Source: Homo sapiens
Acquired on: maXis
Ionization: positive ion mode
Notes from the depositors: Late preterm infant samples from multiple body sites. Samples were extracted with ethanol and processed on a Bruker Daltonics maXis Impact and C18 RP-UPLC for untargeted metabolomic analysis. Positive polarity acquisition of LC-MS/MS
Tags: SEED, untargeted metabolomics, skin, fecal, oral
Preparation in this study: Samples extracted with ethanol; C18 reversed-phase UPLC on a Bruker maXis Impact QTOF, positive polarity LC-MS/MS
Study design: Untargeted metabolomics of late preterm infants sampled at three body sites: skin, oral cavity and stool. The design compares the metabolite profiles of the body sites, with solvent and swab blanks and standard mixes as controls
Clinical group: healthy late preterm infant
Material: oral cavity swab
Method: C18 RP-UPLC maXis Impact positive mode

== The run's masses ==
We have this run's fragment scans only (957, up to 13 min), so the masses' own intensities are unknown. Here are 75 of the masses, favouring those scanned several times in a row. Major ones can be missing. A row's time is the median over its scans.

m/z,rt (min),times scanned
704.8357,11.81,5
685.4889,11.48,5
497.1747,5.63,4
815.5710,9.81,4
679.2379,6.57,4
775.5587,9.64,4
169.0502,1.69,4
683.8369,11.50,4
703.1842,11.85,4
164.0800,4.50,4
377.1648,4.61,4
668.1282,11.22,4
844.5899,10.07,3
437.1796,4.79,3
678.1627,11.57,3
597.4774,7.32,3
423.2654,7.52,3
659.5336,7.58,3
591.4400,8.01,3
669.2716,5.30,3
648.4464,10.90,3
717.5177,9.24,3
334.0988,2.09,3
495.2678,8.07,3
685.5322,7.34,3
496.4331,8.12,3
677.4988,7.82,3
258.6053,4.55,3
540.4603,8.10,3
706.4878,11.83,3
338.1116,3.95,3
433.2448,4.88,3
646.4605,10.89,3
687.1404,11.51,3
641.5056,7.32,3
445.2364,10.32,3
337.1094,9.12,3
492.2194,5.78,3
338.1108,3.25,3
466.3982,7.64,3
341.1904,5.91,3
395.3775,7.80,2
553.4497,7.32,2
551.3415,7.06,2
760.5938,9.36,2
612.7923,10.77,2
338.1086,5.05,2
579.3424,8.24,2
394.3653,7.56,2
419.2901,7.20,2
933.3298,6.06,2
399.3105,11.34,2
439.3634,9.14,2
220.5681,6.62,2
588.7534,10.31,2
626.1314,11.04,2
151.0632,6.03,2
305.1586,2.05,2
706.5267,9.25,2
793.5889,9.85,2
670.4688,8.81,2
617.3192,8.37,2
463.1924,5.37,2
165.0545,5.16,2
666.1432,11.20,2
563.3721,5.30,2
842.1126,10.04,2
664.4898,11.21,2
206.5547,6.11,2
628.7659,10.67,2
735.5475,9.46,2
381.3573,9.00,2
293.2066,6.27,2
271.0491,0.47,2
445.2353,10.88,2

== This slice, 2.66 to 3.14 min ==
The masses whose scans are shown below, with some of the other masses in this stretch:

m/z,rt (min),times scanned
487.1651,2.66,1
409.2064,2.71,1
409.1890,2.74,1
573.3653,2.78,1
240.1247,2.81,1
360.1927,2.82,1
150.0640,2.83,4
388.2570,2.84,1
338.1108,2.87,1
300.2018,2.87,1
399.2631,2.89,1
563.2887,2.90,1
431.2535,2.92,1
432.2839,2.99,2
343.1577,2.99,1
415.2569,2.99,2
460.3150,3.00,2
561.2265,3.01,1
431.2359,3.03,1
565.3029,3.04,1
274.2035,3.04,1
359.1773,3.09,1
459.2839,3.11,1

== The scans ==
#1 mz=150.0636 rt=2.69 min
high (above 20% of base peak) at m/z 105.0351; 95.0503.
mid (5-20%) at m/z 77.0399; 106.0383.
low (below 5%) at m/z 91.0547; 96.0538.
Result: Ion formula C9H9O2+; adduct and structure open. The selected precursor is its M+1 isotope peak. Estimated probability 0.97.

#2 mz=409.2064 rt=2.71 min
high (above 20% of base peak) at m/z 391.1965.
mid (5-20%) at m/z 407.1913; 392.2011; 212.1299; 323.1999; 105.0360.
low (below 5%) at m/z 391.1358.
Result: Losses from the precursor: H2O to 391.1965. Ranked ion formulas (unconfirmed): C25H30ClN2O+, score 0.67. If right, neutral C25H29ClN2O, [M+H]+. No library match.

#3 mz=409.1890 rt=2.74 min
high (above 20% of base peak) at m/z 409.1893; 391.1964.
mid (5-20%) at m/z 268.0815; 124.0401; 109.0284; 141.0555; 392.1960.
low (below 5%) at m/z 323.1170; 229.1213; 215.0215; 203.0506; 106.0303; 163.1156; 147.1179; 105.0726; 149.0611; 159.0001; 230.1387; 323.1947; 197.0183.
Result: Ion formula probably C19H30NaO8+. This scan alone may not settle the call.

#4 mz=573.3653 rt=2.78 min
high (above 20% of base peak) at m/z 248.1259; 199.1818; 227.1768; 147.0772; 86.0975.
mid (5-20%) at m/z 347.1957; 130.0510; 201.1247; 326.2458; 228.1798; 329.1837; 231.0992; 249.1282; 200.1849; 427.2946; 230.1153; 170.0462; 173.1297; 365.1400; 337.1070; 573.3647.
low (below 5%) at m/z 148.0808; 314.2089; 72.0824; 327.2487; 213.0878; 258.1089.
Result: Tentatively CCC(C)C(NC(=O)C(N)CC(C)C)C(=O)NC(C(=O)NC(C(=O)NC(CCC(N)=O)C(=O)O)C(C)O)C(C)C or a related isomer (C26H48N6O8, [M+H]+). Estimated probability 0.52.
Peaks:
- 573.3647 precursor
- 427.2946 C21H39N4O5+
- 365.1400 C11H21N6O8+
- 347.1957 C14H27N4O6+
- 329.1837 C14H25N4O5+
- 326.2458 C17H32N3O3+
- 248.1259 C9H18N3O5+
- 230.1153 C9H16N3O4+
- 227.1768 C12H23N2O2+
- 201.1247 C9H17N2O3+
- 199.1818 C11H23N2O+
- 173.1297 C8H17N2O2+
- 147.0772 C5H11N2O3+
- 130.0510 C5H8NO3+
- 86.0975 C5H12N+
Ranked candidates for C26H48N6O8 [M+H]+:
- CCC(C)C(NC(=O)C(N)CC(C)C)C(=O)NC(C(=O)NC(C(=O)NC(CCC(N)=O)C(=O)O)C(C)O)C(C)C (0.25)
- not listed (0.75)

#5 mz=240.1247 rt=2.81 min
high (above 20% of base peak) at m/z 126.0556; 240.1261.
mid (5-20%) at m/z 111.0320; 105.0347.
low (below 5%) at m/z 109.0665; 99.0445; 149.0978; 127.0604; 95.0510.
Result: C12H18NO4+; most likely C12H17NO4 as [M+H]+. No structure assigned. Estimated probability 0.73.
Peaks:
- 240.1261 precursor
- 149.0978 C10H13O+
- 126.0556 C6H8NO2+
- 109.0665 C7H9O+
- 105.0347 C7H5O+
- 99.0445 C5H7O2+

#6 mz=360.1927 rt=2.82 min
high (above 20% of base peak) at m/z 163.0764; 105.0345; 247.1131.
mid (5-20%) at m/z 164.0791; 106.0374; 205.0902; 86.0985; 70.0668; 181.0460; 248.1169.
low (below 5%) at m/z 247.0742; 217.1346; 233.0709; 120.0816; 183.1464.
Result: Low-mass fragments fit 86.0985 C5H12N+, 70.0668 C4H8N+. Ranked ion formulas (unconfirmed): C19H26N3O4+, score 0.40. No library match.

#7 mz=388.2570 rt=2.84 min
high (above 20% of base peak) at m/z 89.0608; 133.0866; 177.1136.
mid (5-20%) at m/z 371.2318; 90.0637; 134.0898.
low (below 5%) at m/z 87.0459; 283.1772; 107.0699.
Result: [M+NH4]+ of C16H34O9, probably Octaethylene glycol, OCCOCCOCCOCCOCCOCCOCCOCCO. Estimated probability 0.89. Likely class: Organooxygen compounds.
Peaks:
- 371.2318 C16H35O9+
- 177.1136 C8H17O4+ (*CCOCCOCCOCCO)
- 133.0866 C6H13O3+ (*CCOCCOCCO)
- 89.0608 C4H9O2+ (*CCOCCO)
Ranked candidates for C16H34O9 [M+NH4]+:
- Octaethylene glycol, OCCOCCOCCOCCOCCOCCOCCOCCO (0.89)
- not listed (0.11)

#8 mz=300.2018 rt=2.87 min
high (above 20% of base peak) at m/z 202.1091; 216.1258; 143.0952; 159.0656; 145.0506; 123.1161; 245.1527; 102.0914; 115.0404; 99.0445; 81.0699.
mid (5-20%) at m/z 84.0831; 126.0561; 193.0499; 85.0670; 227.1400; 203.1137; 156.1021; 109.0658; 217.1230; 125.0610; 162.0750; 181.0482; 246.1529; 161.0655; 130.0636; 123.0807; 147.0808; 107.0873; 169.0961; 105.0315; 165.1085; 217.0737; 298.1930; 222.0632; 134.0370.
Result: Low-mass fragments fit 107.0873 C8H11+, 85.0670 C5H9O+. Formula: undetermined. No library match.

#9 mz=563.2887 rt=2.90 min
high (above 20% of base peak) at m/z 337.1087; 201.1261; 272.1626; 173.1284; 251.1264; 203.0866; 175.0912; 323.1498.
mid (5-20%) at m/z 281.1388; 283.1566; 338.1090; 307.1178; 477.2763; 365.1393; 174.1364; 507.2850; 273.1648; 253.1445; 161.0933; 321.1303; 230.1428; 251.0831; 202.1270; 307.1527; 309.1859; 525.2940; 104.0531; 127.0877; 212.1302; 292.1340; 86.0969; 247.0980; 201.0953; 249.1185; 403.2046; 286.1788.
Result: C23H43N6O8S+; most likely C23H42N6O8S as [M+H]+. No structure assigned. Estimated probability 0.91. Likely class: Polypeptides. This scan alone may not settle the call.
Peaks:
- 507.2850 C22H43N4O7S+
- 321.1303 C12H21N2O8+
- 212.1302 C11H18NO3+
- 175.0912 C7H15N2OS+
- 174.1364 C6H16N5O+
- 173.1284 C8H17N2O2+
- 161.0933 C6H13N2O3+
- 127.0877 C6H11N2O+
- 104.0531 C4H10NS+
- 86.0969 C5H12N+

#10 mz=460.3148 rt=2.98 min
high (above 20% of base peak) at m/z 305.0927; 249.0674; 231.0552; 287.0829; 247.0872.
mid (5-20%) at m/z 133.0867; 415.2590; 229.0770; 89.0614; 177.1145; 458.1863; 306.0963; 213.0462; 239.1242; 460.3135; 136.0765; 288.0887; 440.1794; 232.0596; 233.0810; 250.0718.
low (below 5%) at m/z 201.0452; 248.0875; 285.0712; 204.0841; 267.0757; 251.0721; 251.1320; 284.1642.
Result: Ion formula probably C20H46NO10+. This scan alone may not settle the call. Some main peaks are unassigned, so the spectrum may be mixed.

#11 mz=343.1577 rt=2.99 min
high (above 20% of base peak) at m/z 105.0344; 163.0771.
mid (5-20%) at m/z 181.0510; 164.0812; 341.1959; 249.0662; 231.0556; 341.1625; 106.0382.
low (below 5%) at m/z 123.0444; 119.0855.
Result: Tentatively Di(propylene glycol) dibenzoate, CC(COCC(C)OC(=O)c1ccccc1)OC(=O)c1ccccc1 (C20H22O5, [M+H]+). Estimated probability 0.58. Likely class: Benzene and substituted derivatives.
Peaks:
- 181.0510 C9H9O4+
- 163.0771 C10H11O2+
- 105.0344 C7H5O+
Ranked candidates for C20H22O5 [M+H]+:
- Di(propylene glycol) dibenzoate, CC(COCC(C)OC(=O)c1ccccc1)OC(=O)c1ccccc1 (0.58)
- 2-(2-benzoyloxypropoxy)propyl benzoate, CC(COC(=O)c1ccccc1)OCC(C)OC(=O)c1ccccc1 (0.11)
- 3-(3-benzoyloxypropoxy)propyl benzoate, O=C(OCCCOCCCOC(=O)c1ccccc1)c1ccccc1 (0.10)
- 2-(1-benzoyloxypropan-2-yloxy)propyl benzoate, CC(COC(=O)c1ccccc1)OC(C)COC(=O)c1ccccc1 (0.09)
- not listed (0.12)

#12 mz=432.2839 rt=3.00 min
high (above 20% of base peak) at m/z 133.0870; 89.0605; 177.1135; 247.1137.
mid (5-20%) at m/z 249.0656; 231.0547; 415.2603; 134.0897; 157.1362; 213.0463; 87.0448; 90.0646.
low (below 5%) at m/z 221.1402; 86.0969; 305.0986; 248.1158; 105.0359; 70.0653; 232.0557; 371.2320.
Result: [M+NH4]+ of C18H38O10, probably Nonaethylene glycol, OCCOCCOCCOCCOCCOCCOCCOCCOCCO. Estimated probability 0.83.
Peaks:
- 221.1402 C10H21O5+ (*CCOCCOCCOCCOCCO)
- 177.1135 C8H17O4+ (*CCOCCOCCOCCO)
- 133.0870 C6H13O3+ (*CCOCCOCCO)
- 89.0605 C4H9O2+ (*CCOCCO)
- 87.0448 C4H7O2+
Ranked candidates for C18H38O10 [M+NH4]+:
- Nonaethylene glycol, OCCOCCOCCOCCOCCOCCOCCOCCOCCO (0.83)
- not listed (0.17)

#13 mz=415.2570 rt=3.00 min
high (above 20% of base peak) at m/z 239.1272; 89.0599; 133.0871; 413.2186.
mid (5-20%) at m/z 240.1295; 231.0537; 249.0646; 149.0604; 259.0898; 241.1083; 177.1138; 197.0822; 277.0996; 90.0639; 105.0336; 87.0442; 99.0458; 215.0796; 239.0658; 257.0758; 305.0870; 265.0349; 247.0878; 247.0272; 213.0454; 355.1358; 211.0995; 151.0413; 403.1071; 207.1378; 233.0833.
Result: Appears at about the same time as scan 12, and together they fit one molecule, C18H38O10, as [M+NH4]+ there and [M+H]+ here. So this ion is probably C18H39O10+.

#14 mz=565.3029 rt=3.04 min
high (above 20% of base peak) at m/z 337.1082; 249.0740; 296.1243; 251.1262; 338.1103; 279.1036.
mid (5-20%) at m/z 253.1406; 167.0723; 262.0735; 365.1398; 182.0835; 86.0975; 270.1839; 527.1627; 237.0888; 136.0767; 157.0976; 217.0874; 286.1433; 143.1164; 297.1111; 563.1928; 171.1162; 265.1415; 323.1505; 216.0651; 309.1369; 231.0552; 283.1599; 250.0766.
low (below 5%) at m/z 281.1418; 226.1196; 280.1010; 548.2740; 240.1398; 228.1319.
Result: C26H41N6O8+; most likely C26H40N6O8 as [M+H]+. No structure assigned. This scan alone may not settle the call. Estimated probability 0.90.
Peaks:
- 548.2740 C26H38N5O8+
- 283.1599 C9H23N4O6+
- 240.1398 C16H18NO+
- 228.1319 C5H18N5O5+
- 226.1196 C10H16N3O3+
- 216.0651 C12H10NO3+
- 182.0835 C9H12NO3+
- 171.1162 C13H15+
- 167.0723 C9H11O3+
- 157.0976 C7H13N2O2+
- 136.0767 C8H10NO+
- 86.0975 C5H12N+
Ranked candidates for C26H40N6O8 [M+H]+:
- CC(C)CC(NC(=O)CNC(=O)C(N)C(C)C)C(=O)NC(CC(N)=O)C(=O)NC(Cc1ccc(O)cc1)C(=O)O (in silico) (0.11)
- not listed (0.89)

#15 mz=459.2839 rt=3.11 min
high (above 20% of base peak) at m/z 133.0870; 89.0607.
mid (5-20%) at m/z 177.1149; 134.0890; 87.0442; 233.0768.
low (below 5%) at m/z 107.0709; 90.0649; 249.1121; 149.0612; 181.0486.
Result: [M+H]+ of C20H42O11, probably decaethylene glycol, OCCOCCOCCOCCOCCOCCOCCOCCOCCOCCO. Estimated probability 0.87.
Peaks:
- 177.1149 C8H17O4+ (*CCOCCOCCOCCO)
- 133.0870 C6H13O3+ (*CCOCCOCCO)
- 107.0709 C4H11O3+ (*OCCOCCO)
- 89.0607 C4H9O2+ (*CCOCCO)
- 87.0442 C4H7O2+
Ranked candidates for C20H42O11 [M+H]+:
- decaethylene glycol, OCCOCCOCCOCCOCCOCCOCCOCCOCCOCCO (0.87)
- not listed (0.13)

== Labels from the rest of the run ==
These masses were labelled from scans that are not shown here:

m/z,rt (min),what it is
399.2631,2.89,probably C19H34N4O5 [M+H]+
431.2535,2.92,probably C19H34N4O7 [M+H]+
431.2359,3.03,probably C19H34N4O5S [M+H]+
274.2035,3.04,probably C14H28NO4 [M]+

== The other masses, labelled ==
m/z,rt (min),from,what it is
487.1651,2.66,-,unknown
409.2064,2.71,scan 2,unknown
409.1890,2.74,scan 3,tentatively C19H30NaO8+
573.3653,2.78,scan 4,"tentatively CCC(C)C(NC(=O)C(N)CC(C)C)C(=O)NC(C(=O)NC(C(=O)NC(CCC(N)=O)C(=O)O)C(C)O)C(C)C or an isomer, C26H48N6O8 [M+H]+"
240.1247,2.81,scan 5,probably C12H17NO4 [M+H]+
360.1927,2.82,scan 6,unknown
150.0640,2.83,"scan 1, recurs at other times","perhaps an isotope peak of C9H9O2+ (perhaps background, or a peak's tail)"
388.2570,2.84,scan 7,"likely Octaethylene glycol, C16H34O9 [M+NH4]+, usually a lab contaminant"
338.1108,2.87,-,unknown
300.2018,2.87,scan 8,unknown
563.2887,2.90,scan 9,probably C23H42N6O8S [M+H]+
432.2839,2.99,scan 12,"likely Nonaethylene glycol, C18H38O10 [M+NH4]+, usually a lab contaminant"
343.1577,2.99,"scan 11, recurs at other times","tentatively Di(propylene glycol) dibenzoate, C20H22O5 [M+H]+, usually a lab contaminant (perhaps background, or a peak's tail)"
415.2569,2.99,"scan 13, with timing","probably [M+H]+ of the molecule that gives 432.2839 (likely Nonaethylene glycol), usually a lab contaminant"
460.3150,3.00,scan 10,tentatively C20H46NO10+ (the spectrum may be mixed)
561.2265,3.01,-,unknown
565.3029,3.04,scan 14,probably C26H40N6O8 [M+H]+
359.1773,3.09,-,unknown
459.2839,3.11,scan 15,"likely decaethylene glycol, C20H42O11 [M+H]+, usually a lab contaminant"

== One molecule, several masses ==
- At 2.99 min, 2 masses probably come from one molecule, likely Nonaethylene glycol (C18H38O10), usually a lab contaminant: 432.2839 [M+NH4]+ and 415.2569 [M+H]+.